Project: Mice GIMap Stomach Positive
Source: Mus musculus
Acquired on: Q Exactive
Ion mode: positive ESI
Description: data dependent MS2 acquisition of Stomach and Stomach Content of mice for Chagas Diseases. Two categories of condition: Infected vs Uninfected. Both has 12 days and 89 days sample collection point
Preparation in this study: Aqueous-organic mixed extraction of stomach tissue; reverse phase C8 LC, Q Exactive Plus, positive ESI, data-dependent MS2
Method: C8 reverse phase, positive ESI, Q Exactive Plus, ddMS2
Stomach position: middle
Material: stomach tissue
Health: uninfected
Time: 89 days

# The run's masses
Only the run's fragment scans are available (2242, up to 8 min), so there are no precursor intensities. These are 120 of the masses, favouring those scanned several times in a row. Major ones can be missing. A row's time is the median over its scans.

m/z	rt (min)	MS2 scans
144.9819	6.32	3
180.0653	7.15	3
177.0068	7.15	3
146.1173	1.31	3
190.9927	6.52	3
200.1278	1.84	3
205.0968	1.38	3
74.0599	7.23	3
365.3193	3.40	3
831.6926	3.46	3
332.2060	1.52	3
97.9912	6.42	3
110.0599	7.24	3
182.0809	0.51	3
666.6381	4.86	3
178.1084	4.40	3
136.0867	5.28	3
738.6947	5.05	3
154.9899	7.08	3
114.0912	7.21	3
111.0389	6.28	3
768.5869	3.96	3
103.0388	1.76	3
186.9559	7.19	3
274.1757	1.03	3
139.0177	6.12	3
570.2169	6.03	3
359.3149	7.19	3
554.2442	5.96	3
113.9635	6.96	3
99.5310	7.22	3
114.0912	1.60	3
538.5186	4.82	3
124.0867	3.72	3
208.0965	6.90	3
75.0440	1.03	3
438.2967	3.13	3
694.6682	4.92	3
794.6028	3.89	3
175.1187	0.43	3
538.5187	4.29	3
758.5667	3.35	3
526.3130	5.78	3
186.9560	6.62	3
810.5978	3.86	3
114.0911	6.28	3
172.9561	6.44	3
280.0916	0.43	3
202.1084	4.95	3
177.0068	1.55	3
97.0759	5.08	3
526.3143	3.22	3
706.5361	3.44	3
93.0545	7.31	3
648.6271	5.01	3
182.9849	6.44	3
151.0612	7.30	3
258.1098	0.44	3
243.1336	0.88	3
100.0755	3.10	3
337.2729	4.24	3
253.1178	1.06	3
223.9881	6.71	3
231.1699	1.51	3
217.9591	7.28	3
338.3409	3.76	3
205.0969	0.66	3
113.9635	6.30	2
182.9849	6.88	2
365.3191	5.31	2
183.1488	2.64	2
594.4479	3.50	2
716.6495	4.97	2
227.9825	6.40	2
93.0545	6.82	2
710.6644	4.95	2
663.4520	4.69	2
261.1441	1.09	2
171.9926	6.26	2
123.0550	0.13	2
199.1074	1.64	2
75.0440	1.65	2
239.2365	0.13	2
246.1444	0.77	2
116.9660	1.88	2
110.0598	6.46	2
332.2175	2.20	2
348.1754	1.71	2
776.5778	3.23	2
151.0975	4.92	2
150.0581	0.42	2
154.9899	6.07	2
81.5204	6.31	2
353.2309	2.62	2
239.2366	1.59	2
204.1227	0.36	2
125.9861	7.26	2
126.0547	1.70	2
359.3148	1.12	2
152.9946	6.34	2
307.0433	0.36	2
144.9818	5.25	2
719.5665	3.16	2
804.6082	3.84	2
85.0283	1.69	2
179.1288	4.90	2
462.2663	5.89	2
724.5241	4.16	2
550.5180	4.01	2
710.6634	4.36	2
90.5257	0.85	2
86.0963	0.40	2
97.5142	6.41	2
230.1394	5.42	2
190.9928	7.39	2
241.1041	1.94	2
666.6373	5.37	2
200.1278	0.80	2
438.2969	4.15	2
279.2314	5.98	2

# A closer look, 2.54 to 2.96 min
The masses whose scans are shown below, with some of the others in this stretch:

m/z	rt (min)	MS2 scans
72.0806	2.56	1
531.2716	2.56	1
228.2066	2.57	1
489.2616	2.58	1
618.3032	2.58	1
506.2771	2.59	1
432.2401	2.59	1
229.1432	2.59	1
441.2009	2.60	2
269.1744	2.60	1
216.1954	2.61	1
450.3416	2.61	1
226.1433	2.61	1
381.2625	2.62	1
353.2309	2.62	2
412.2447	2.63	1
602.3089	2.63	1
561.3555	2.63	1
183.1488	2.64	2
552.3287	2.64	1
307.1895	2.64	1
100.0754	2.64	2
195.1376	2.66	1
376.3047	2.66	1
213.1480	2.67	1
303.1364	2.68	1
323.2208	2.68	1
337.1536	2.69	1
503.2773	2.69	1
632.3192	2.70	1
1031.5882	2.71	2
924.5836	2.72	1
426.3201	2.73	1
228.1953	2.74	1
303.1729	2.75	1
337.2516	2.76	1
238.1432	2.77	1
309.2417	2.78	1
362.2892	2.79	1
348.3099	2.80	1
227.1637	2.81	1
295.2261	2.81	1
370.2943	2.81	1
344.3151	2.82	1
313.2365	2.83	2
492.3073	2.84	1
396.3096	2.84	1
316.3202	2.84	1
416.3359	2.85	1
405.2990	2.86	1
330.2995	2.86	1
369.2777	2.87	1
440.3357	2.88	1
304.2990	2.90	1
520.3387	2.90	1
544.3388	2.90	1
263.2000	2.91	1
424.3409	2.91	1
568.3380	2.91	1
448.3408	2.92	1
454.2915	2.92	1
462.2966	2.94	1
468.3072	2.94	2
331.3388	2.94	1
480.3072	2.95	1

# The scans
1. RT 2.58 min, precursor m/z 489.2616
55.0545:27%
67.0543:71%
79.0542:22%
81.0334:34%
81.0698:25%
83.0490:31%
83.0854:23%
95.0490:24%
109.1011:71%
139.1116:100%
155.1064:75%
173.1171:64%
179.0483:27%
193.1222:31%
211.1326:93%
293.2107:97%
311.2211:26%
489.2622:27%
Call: Best ion formula, uncertain: C23H41N2O7S+. Another ion of the same compound would help confirm this. Estimated probability 0.61.
Annotated peaks:
  489.2622 C23H41N2O7S+ precursor
  311.2211 C18H31O4+ loss of C5H10N2O3S
  293.2107 C18H29O3+ loss of C5H12N2O4S
  211.1326 C12H19O3+
  193.1222 C12H17O2+
  173.1171 C9H17O3+
  155.1064 C9H15O2+
  139.1116 C9H15O+
  109.1011 C8H13+
  95.0490 C6H7O+
  83.0854 C6H11+
  83.0490 C5H7O+
  81.0698 C6H9+
  81.0334 C5H5O+
  79.0542 C6H7+
  67.0543 C5H7+
  55.0545 C4H7+

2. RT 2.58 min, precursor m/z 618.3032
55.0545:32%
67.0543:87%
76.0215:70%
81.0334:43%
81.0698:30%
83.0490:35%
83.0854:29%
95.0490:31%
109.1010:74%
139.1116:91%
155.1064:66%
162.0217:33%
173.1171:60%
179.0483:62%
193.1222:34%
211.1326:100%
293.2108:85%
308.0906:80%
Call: Best ion formula, uncertain: C28H48N3O10S+. Another ion of the same compound would help confirm this. Estimated probability 0.57.
Annotated peaks:
  293.2108 C18H29O3+
  211.1326 C12H19O3+
  193.1222 C12H17O2+
  173.1171 C9H17O3+
  162.0217 C5H8NO3S+
  155.1064 C9H15O2+
  139.1116 C9H15O+
  109.1010 C8H13+
  95.0490 C6H7O+
  83.0854 C6H11+
  83.0490 C5H7O+
  81.0698 C6H9+
  81.0334 C5H5O+
  76.0215 C2H6NS+
  67.0543 C5H7+
  55.0545 C4H7+

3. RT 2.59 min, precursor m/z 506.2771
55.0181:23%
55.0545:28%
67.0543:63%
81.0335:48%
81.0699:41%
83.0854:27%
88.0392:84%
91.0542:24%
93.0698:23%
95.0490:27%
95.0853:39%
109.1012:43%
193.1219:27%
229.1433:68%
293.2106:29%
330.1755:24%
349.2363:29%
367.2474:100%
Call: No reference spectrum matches. Candidate ion formulas, none certain: C24H44NO8S+, score 0.90. If right, neutral C24H43NO8S, [M+H]+. Assuming C24H44NO8S+: fragment formulas: 367.2474 C21H35O5+, 349.2363 C21H33O4+, 293.2106 C18H29O3+, 229.1433 C12H21O4+, 193.1219 C12H17O2+, 109.1012 C8H13+, 95.0853 C7H11+, 95.0490 C6H7O+, 93.0698 C7H9+, 91.0542 C7H7+, 88.0392 C3H6NO2+, 83.0854 C6H11+, 81.0699 C6H9+, 81.0335 C5H5O+, 67.0543 C5H7+, 55.0545 C4H7+, 55.0181 C3H3O+.

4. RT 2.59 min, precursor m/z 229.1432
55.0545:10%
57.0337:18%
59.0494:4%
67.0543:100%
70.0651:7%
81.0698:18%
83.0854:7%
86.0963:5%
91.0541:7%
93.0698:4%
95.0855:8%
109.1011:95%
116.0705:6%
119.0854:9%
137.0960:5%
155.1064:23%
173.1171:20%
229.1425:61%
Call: C12H21O4+; most likely C12H20O4 as [M+H]+. No structure assigned. Estimated probability 0.85.
Annotated peaks:
  229.1425 C12H21O4+ precursor
  173.1171 C9H17O3+ loss of C3H4O
  155.1064 C9H15O2+ loss of C3H6O2
  137.0960 C9H13O+ loss of C3H8O3
  119.0854 C9H11+
  109.1011 C8H13+ loss of C4H8O4
  95.0855 C7H11+ loss of C5H10O4
  93.0698 C7H9+ loss of C5H12O4
  91.0541 C7H7+
  83.0854 C6H11+ loss of C6H10O4
  81.0698 C6H9+ loss of C6H12O4
  67.0543 C5H7+ loss of C7H14O4
  59.0494 C3H7O+ loss of C9H14O3
  57.0337 C3H5O+ loss of C9H16O3
  55.0545 C4H7+ loss of C8H14O4

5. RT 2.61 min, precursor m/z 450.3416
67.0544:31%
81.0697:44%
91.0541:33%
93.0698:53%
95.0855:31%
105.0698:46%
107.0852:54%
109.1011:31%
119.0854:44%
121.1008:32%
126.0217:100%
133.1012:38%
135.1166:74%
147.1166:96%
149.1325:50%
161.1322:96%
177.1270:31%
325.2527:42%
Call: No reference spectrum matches. No confident formula. Small ions: 161.1322 C12H17+, 149.1325 C11H17+, 147.1166 C11H15+, 135.1166 C10H15+, 133.1012 C10H13+, 121.1008 C9H13+, 119.0854 C9H11+, 109.1011 C8H13+, 107.0852 C8H11+, 105.0698 C8H9+, 95.0855 C7H11+, 93.0698 C7H9+, 91.0541 C7H7+, 81.0697 C6H9+, 67.0544 C5H7+.

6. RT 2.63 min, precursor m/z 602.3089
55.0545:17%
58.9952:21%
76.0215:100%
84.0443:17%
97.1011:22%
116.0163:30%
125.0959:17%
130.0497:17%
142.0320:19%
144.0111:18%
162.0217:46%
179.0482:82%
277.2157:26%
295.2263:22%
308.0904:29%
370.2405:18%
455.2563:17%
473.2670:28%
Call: C28H48N3O9S+; most likely C28H47N3O9S as [M+H]+. No structure assigned. Estimated probability 0.83. Class: Carboxylic acids and derivatives.
Annotated peaks:
  473.2670 C23H41N2O6S+ loss of C5H7NO3
  455.2563 C23H39N2O5S+ loss of C5H9NO4
  370.2405 C20H36NO3S+
  295.2263 C18H31O3+
  277.2157 C18H29O2+
  162.0217 C5H8NO3S+
  144.0111 C5H6NO2S+
  142.0320 C6H8NOS+
  130.0497 C5H8NO3+
  125.0959 C8H13O+
  116.0163 C4H6NOS+
  97.1011 C7H13+
  84.0443 C4H6NO+
  76.0215 C2H6NS+
  58.9952 C2H3S+
  55.0545 C4H7+

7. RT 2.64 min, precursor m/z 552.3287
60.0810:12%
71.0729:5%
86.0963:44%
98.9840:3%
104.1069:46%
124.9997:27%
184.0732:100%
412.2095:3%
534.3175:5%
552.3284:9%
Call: A weak lead: LPC 18:2;O2, C26H50NO9P, [M+H]+. Estimated probability 0.90.
Annotated peaks:
  552.3284 C26H51NO9P+ precursor
  534.3175 C26H49NO8P+ loss of H2O
  184.0732 C5H15NO4P+
  124.9997 C2H6O4P+
  104.1069 C5H14NO+
  86.0963 C5H12N+
  60.0810 C3H10N+

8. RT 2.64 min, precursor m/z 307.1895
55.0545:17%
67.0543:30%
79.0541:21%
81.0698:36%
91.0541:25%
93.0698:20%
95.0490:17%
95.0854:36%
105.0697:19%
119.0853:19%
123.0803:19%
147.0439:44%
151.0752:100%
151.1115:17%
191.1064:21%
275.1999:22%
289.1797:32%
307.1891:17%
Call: Tentatively 5'-Carboxy-gamma-chromanol, Cc1c(O)cc2c(c1C)OC(C)(CCCC(C)C(=O)O)CC2 (C18H26O4, [M+H]+). Estimated probability 0.60.
Structure candidates for C18H26O4 [M+H]+, most likely first:
  5'-Carboxy-gamma-chromanol, Cc1c(O)cc2c(c1C)OC(C)(CCCC(C)C(=O)O)CC2 (60%)
  none of these (40%)
Annotated peaks:
  307.1891 C18H27O4+ precursor
  289.1797 C18H25O3+ loss of H2O
  191.1064 C12H15O2+ loss of C6H12O2
  151.1115 C10H15O+ loss of C8H12O3
  151.0752 C9H11O2+ loss of C9H16O2
  147.0439 C9H7O2+ loss of C9H20O2
  123.0803 C8H11O+ loss of C10H16O3
  119.0853 C9H11+ loss of C9H16O4
  105.0697 C8H9+
  95.0854 C7H11+
  95.0490 C6H7O+
  93.0698 C7H9+
  91.0541 C7H7+
  81.0698 C6H9+
  79.0541 C6H7+
  67.0543 C5H7+
  55.0545 C4H7+

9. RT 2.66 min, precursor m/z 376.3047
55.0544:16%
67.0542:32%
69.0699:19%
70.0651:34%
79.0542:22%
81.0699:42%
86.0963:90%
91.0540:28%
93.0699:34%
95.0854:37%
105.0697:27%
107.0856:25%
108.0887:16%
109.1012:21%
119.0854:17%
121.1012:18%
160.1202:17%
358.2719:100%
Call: Best ion formula, uncertain: C20H42NO5+. Another ion of the same compound would help confirm this. Estimated probability 0.72.
Annotated peaks:
  121.1012 C9H13+
  119.0854 C9H11+
  109.1012 C8H13+
  107.0856 C8H11+
  105.0697 C8H9+
  95.0854 C7H11+
  93.0699 C7H9+
  91.0540 C7H7+
  86.0963 C5H12N+
  81.0699 C6H9+
  79.0542 C6H7+
  70.0651 C4H8N+
  69.0699 C5H9+
  67.0542 C5H7+
  55.0544 C4H7+

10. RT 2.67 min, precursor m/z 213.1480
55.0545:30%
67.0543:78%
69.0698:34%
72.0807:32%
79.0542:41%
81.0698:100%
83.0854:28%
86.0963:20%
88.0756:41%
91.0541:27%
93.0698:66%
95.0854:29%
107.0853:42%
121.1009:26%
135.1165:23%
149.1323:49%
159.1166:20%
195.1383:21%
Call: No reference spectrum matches. No confident formula. Losses from the precursor: H2O to 195.1383, 3 H2O to 159.1166, CH2O2 + H2O to 149.1323. Small ions: 149.1323 C11H17+, 135.1165 C10H15+, 121.1009 C9H13+, 107.0853 C8H11+, 95.0854 C7H11+, 93.0698 C7H9+, 83.0854 C6H11+, 81.0698 C6H9+, 79.0542 C6H7+, 69.0698 C5H9+, 67.0543 C5H7+, 55.0545 C4H7+.

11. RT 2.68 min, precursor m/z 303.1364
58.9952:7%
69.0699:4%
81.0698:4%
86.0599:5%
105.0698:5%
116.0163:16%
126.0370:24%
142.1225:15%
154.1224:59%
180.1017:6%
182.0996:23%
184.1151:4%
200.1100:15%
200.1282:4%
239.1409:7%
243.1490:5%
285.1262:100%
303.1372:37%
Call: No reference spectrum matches. Candidate ion formulas, none certain: C13H23N2O4S+, score 0.90. If right, neutral C13H22N2O4S, [M+H]+. Assuming C13H23N2O4S+: peaks explained: 285.1262 C13H21N2O3S+, 200.1282 C10H18NO3+, 200.1100 C10H18NOS+, 184.1151 C10H18NS+, 182.0996 C10H16NS+, 180.1017 C10H14NO2+, 154.1224 C9H16NO+, 142.1225 C8H16NO+, 126.0370 C6H8NS+, 116.0163 C4H6NOS+, 105.0698 C8H9+, 86.0599 C4H8NO+, 81.0698 C6H9+, 69.0699 C5H9+, 58.9952 C2H3S+. Losses from the precursor: H2O to 285.1262.

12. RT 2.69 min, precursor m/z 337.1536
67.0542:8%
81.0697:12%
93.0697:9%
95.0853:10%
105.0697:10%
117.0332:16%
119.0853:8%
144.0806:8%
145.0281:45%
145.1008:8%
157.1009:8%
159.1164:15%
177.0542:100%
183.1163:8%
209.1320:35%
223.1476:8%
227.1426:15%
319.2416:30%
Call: Tentatively COc1cc(C=CC(=O)NCCc2c[nH]c3ccccc23)ccc1O (C20H20N2O3, [M+H]+). Estimated probability 0.56.
Structure candidates for C20H20N2O3 [M+H]+, most likely first:
  COc1cc(C=CC(=O)NCCc2c[nH]c3ccccc23)ccc1O (56%)
  none of these (44%)
Annotated peaks:
  227.1426 C16H19O+ loss of C4H2N2O2
  223.1476 C17H19+ loss of C3H2N2O3
  209.1320 C16H17+ loss of C4H4N2O3
  183.1163 C14H15+ loss of C6H6N2O3
  177.0542 C10H9O3+ loss of C10H12N2
  159.1164 C12H15+ loss of C8H6N2O3
  157.1009 C12H13+ loss of C8H8N2O3
  145.1008 C11H13+ loss of C9H8N2O3
  145.0281 C9H5O2+ loss of C11H16N2O
  144.0806 C10H10N+ loss of C10H11NO3
  119.0853 C9H11+
  117.0332 C8H5O+
  105.0697 C8H9+
  95.0853 C7H11+
  93.0697 C7H9+
  81.0697 C6H9+
  67.0542 C5H7+

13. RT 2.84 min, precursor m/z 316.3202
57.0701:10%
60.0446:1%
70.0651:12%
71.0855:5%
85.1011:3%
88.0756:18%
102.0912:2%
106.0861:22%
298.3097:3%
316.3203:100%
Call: The ion is C19H42NO2+. Estimated probability 1.00.
Annotated peaks:
  316.3203 C19H42NO2+ precursor
  298.3097 C19H40NO+ loss of H2O
  85.1011 C6H13+
  71.0855 C5H11+
  57.0701 C4H9+

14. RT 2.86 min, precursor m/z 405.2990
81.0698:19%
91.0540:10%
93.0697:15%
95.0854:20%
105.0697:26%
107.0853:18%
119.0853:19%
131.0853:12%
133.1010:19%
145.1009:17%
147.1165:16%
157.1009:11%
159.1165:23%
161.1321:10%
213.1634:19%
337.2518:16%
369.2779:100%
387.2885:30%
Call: COC(=O)CCC(C)C1CCC2C3CC(=O)C4CC(O)CCC4(C)C3CCC12C or a close isomer (C25H40O4, [M+H]+). Estimated probability 0.91. Class: Steroids and steroid derivatives.
Structure candidates for C25H40O4 [M+H]+, most likely first:
  COC(=O)CCC(C)C1CCC2C3CC(=O)C4CC(O)CCC4(C)C3CCC12C (18%)
  COC(=O)CCC(C)C1CCC2C3C(=O)CC4CC(O)CCC4(C)C3CCC12C (11%)
  COC(=O)CCC(C)C1CCC2C3CCC4CC(O)CCC4(C)C34OC4CC12C (6%)
  COC(=O)CCC(C)C1CCC2C3CCC4COC(=O)CCC4(C)C3CCC12C (3%)
  COC(=O)CCC(C)C1CCC2C3CCC4CC(=O)CCC4(C)C3CC(O)C12C (3%)
  none of these (59%)
Annotated peaks:
  387.2885 C25H39O3+ loss of H2O
  369.2779 C25H37O2+ loss of 2 H2O
  337.2518 C24H33O+
  213.1634 C16H21+ loss of C9H20O4
  161.1321 C12H17+
  159.1165 C12H15+
  157.1009 C12H13+
  147.1165 C11H15+
  145.1009 C11H13+
  133.1010 C10H13+
  131.0853 C10H11+
  119.0853 C9H11+
  107.0853 C8H11+
  105.0697 C8H9+
  95.0854 C7H11+
  93.0697 C7H9+
  91.0540 C7H7+
  81.0698 C6H9+

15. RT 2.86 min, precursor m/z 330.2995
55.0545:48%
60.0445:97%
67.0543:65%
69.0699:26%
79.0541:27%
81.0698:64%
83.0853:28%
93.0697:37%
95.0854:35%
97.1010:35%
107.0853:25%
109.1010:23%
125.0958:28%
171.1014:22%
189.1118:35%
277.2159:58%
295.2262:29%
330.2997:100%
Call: C19H40NO3+; most likely C19H39NO3 as [M+H]+. No structure assigned. Estimated probability 0.75.
Annotated peaks:
  330.2997 C19H40NO3+ precursor
  171.1014 C9H15O3+
  125.0958 C8H13O+
  109.1010 C8H13+
  107.0853 C8H11+
  97.1010 C7H13+
  95.0854 C7H11+
  93.0697 C7H9+
  83.0853 C6H11+
  81.0698 C6H9+
  79.0541 C6H7+
  69.0699 C5H9+
  67.0543 C5H7+
  60.0445 C2H6NO+
  55.0545 C4H7+

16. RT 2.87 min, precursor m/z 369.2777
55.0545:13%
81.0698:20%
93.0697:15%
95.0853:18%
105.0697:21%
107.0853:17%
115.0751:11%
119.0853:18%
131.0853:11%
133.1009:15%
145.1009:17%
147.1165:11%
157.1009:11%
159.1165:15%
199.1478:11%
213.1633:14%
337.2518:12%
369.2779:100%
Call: Elutes with scan 14, and together they fit one molecule, C25H40O4, as [M+H]+ there and [M+H-2H2O]+ here. The ion is then C25H37O2+.
Annotated peaks:
  369.2779 C25H37O2+ precursor
  337.2518 C24H33O+ loss of CH4O
  213.1633 C16H21+ loss of C9H16O2
  199.1478 C15H19+ loss of C10H18O2
  159.1165 C12H15+
  157.1009 C12H13+
  147.1165 C11H15+
  145.1009 C11H13+
  133.1009 C10H13+
  131.0853 C10H11+
  119.0853 C9H11+
  115.0751 C6H11O2+
  107.0853 C8H11+
  105.0697 C8H9+
  95.0853 C7H11+
  93.0697 C7H9+
  81.0698 C6H9+
  55.0545 C4H7+

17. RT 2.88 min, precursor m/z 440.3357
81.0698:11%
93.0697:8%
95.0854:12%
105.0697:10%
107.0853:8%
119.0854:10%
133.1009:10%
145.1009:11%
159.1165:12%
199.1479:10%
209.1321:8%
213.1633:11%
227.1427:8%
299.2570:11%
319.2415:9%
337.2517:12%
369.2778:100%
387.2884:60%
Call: Cholic Acid, Methyl Ester, COC(=O)CCC(C)C1CCC2C3C(O)CC4CC(O)CCC4(C)C3CC(O)C12C or a close isomer (C25H42O5, [M+NH4]+). Estimated probability 0.92. Class: Steroids and steroid derivatives.
Structure candidates for C25H42O5 [M+NH4]+, most likely first:
  Cholic Acid, Methyl Ester, COC(=O)CCC(C)C1CCC2C3C(O)CC4CC(O)CCC4(C)C3CC(O)C12C (28%)
  CC(CC(C)C1CCC2C3C(O)CC4CC(O)CCC4(C)C3CC(O)C12C)C(=O)O (6%)
  COC(=O)CCC(C)C1CC(O)C2C3C(O)CC4CC(O)CCC4(C)C3CCC12C (3%)
  none of these (63%)
Annotated peaks:
  387.2884 C25H39O3+ loss of 2 H2O + NH3
  369.2778 C25H37O2+
  337.2517 C24H33O+
  299.2570 C18H35O3+ loss of C7H11NO2
  227.1427 C16H19O+
  213.1633 C16H21+
  209.1321 C16H17+
  199.1479 C15H19+
  159.1165 C12H15+
  145.1009 C11H13+
  133.1009 C10H13+
  119.0854 C9H11+
  107.0853 C8H11+
  105.0697 C8H9+
  95.0854 C7H11+
  93.0697 C7H9+
  81.0698 C6H9+

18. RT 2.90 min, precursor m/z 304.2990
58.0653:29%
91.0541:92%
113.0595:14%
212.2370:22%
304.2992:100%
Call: Benzododecinium, CCCCCCCCCCCC[N+](C)(C)Cc1ccccc1 or a close isomer (C21H38N, [M]+). Estimated probability 0.97. Class: Benzene and substituted derivatives.
Annotated peaks:
  304.2992 C21H38N+ precursor
  212.2370 C14H30N+ loss of C7H8
  91.0541 C7H7+
  58.0653 C3H8N+

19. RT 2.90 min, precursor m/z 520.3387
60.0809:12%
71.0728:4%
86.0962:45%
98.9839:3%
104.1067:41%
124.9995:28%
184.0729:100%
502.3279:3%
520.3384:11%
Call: lysophosphatidylcholine; LPC 18:2; C26H50NO7P; [M+H]+.
Annotated peaks:
  520.3384 C26H51NO7P+ precursor
  184.0729 C5H15NO4P+
  124.9995 C2H6O4P+
  104.1067 C5H14NO+
  86.0962 C5H12N+
  60.0809 C3H10N+

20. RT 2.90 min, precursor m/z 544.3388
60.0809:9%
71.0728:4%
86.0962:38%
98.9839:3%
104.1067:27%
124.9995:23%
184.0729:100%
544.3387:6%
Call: Level 3: LPC 20:4 | C28H50NO7P | [M+H]+.
Annotated peaks:
  544.3387 C28H51NO7P+ precursor
  184.0729 C5H15NO4P+
  124.9995 C2H6O4P+
  104.1067 C5H14NO+
  86.0962 C5H12N+
  60.0809 C3H10N+

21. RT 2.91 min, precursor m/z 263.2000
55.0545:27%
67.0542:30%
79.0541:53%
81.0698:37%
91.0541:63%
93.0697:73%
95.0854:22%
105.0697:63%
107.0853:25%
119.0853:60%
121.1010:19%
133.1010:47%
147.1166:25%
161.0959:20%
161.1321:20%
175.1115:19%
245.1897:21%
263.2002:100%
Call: The ion is C17H27O2+. Estimated probability 1.00.
Annotated peaks:
  263.2002 C17H27O2+ precursor
  245.1897 C17H25O+ loss of H2O
  175.1115 C12H15O+ loss of C5H12O
  161.1321 C12H17+ loss of C5H10O2
  161.0959 C11H13O+ loss of C6H14O
  147.1166 C11H15+ loss of C6H12O2
  133.1010 C10H13+ loss of C7H14O2
  121.1010 C9H13+ loss of C8H14O2
  119.0853 C9H11+ loss of C8H16O2
  107.0853 C8H11+ loss of C9H16O2
  105.0697 C8H9+ loss of C9H18O2
  95.0854 C7H11+ loss of C10H16O2
  93.0697 C7H9+ loss of C10H18O2
  91.0541 C7H7+ loss of C10H20O2
  81.0698 C6H9+ loss of C11H18O2
  79.0541 C6H7+ loss of C11H20O2
  67.0542 C5H7+ loss of C12H20O2
  55.0545 C4H7+

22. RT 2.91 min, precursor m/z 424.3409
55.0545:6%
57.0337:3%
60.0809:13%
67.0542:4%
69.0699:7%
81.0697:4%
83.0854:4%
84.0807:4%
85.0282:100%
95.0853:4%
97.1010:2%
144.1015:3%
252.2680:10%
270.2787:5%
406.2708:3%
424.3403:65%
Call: The ion is C25H46NO4+. Estimated probability 0.99. Class: Fatty Acyls.
Annotated peaks:
  424.3403 C25H46NO4+ precursor
  270.2787 C17H36NO+ loss of C8H10O3
  252.2680 C17H34N+ loss of C8H12O4
  95.0853 C7H11+
  85.0282 C4H5O2+
  81.0697 C6H9+
  69.0699 C5H9+
  60.0809 C3H10N+
  55.0545 C4H7+

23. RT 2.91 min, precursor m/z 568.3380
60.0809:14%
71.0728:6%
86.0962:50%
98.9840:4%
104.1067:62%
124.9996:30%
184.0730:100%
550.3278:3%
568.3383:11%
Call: [M+H]+ of LPC 22:6, C30H50NO7P (rule-based lipid annotation).
Annotated peaks:
  568.3383 C30H51NO7P+ precursor
  184.0730 C5H15NO4P+
  124.9996 C2H6O4P+
  104.1067 C5H14NO+
  98.9840 H4O4P+
  86.0962 C5H12N+
  60.0809 C3H10N+

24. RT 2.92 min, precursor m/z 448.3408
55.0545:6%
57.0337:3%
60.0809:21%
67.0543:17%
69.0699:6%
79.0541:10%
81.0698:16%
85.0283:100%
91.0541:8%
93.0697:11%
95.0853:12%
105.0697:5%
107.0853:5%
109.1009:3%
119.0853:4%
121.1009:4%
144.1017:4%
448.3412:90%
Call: CAR 20:4, C27H45NO4, [M+H]+ (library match).
Annotated peaks:
  448.3412 C27H46NO4+ precursor
  144.1017 C7H14NO2+
  121.1009 C9H13+
  119.0853 C9H11+
  109.1009 C8H13+
  107.0853 C8H11+
  105.0697 C8H9+
  95.0853 C7H11+
  93.0697 C7H9+
  91.0541 C7H7+
  85.0283 C4H5O2+
  81.0698 C6H9+
  79.0541 C6H7+
  69.0699 C5H9+
  67.0543 C5H7+
  60.0809 C3H10N+
  57.0337 C3H5O+
  55.0545 C4H7+

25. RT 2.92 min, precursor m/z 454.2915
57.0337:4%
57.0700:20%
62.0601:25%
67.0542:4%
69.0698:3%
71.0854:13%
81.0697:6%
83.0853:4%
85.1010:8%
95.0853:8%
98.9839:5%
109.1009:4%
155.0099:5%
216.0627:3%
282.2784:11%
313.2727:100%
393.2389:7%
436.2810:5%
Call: Lipid: LPE 16:0 (C21H44NO7P, [M+H]+). The spectrum gives chain length, not branching or attachment site.
Annotated peaks:
  436.2810 C21H43NO6P+ loss of H2O
  393.2389 C19H38O6P+ loss of C2H7NO
  313.2727 C19H37O3+ loss of C2H8NO4P
  282.2784 C18H36NO+ loss of C3H9O6P
  155.0099 C3H8O5P+
  98.9839 H4O4P+
  95.0853 C7H11+
  85.1010 C6H13+
  83.0853 C6H11+
  81.0697 C6H9+
  71.0854 C5H11+
  62.0601 C2H8NO+
  57.0700 C4H9+

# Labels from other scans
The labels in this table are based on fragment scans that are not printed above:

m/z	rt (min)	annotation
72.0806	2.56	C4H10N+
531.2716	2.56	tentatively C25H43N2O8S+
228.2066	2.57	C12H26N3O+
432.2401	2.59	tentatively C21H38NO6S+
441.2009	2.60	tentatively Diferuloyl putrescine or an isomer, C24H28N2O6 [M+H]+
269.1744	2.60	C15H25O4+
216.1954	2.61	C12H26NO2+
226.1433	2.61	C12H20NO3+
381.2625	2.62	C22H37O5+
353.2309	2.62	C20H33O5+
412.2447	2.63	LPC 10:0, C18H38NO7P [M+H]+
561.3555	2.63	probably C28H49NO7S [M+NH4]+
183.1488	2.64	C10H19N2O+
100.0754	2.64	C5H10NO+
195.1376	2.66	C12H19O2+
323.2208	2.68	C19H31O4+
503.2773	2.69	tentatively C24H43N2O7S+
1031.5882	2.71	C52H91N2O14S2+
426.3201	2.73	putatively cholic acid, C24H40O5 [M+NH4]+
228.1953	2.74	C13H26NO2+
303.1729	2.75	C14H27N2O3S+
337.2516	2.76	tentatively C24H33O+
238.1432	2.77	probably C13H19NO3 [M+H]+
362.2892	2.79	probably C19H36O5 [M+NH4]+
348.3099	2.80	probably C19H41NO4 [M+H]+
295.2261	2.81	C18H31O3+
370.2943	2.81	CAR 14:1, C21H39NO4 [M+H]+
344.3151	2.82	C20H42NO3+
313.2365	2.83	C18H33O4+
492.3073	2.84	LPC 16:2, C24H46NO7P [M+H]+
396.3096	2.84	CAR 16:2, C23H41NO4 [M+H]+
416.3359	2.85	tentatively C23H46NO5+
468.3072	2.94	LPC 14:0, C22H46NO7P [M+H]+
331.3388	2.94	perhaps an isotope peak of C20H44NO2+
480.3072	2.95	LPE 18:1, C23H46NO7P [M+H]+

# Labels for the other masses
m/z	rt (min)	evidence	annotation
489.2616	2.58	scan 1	tentatively C23H41N2O7S+
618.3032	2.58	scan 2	tentatively C28H48N3O10S+
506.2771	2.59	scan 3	unknown
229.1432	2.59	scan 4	probably C12H20O4 [M+H]+
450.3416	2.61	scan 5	unknown
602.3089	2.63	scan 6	probably C28H47N3O9S [M+H]+
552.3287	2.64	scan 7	tentatively LPC 18:2;O2, C26H50NO9P [M+H]+
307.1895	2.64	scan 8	tentatively 5'-Carboxy-gamma-chromanol, C18H26O4 [M+H]+
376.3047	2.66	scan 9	tentatively C20H42NO5+
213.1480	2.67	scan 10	unknown
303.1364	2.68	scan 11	unknown
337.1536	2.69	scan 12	tentatively COc1cc(C=CC(=O)NCCc2c[nH]c3ccccc23)ccc1O, C20H20N2O3 [M+H]+
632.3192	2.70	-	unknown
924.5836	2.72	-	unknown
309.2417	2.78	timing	probably [M+H-2H2O]+ of the molecule that gives 362.2892 (C19H36O5)
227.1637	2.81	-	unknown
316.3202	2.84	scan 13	C19H42NO2+
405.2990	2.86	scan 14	COC(=O)CCC(C)C1CCC2C3CC(=O)C4CC(O)CCC4(C)C3CCC12C or an isomer, C25H40O4 [M+H]+
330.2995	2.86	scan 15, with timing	probably [M+H-H2O]+ of the molecule that gives 348.3099 (C19H41NO4)
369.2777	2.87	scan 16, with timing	probably [M+H-2H2O]+ of the molecule that gives 405.2990 (C25H40O4)
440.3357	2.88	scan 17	Cholic Acid, Methyl Ester or an isomer, C25H42O5 [M+NH4]+
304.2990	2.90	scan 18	Benzododecinium or an isomer, C21H38N [M]+, usually a lab contaminant
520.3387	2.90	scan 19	LPC 18:2, C26H50NO7P [M+H]+
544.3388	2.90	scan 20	LPC 20:4, C28H50NO7P [M+H]+
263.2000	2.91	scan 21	C17H27O2+
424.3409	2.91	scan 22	C25H46NO4+
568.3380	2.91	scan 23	LPC 22:6, C30H50NO7P [M+H]+
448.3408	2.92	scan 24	putatively CAR 20:4, C27H45NO4 [M+H]+
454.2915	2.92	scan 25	LPE 16:0, C21H44NO7P [M+H]+
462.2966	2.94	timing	probably [M+H-H2O]+ of the molecule that gives 480.3072 (LPE 18:1)

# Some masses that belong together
- At 2.79 min, 2 masses probably come from one molecule, C19H36O5: 362.2892 [M+NH4]+ and 309.2417 [M+H-2H2O]+.
- At 2.80 min, 2 masses probably come from one molecule, C19H41NO4: 348.3099 [M+H]+ and 330.2995 [M+H-H2O]+.
- At 2.86 min, 2 masses probably come from one molecule, COC(=O)CCC(C)C1CCC2C3CC(=O)C4CC(O)CCC4(C)C3CCC12C or an isomer (C25H40O4): 405.2990 [M+H]+ and 369.2777 [M+H-2H2O]+.
- At 2.95 min, 2 masses probably come from one molecule, LPE 18:1 (C23H46NO7P): 480.3072 [M+H]+ and 462.2966 [M+H-H2O]+.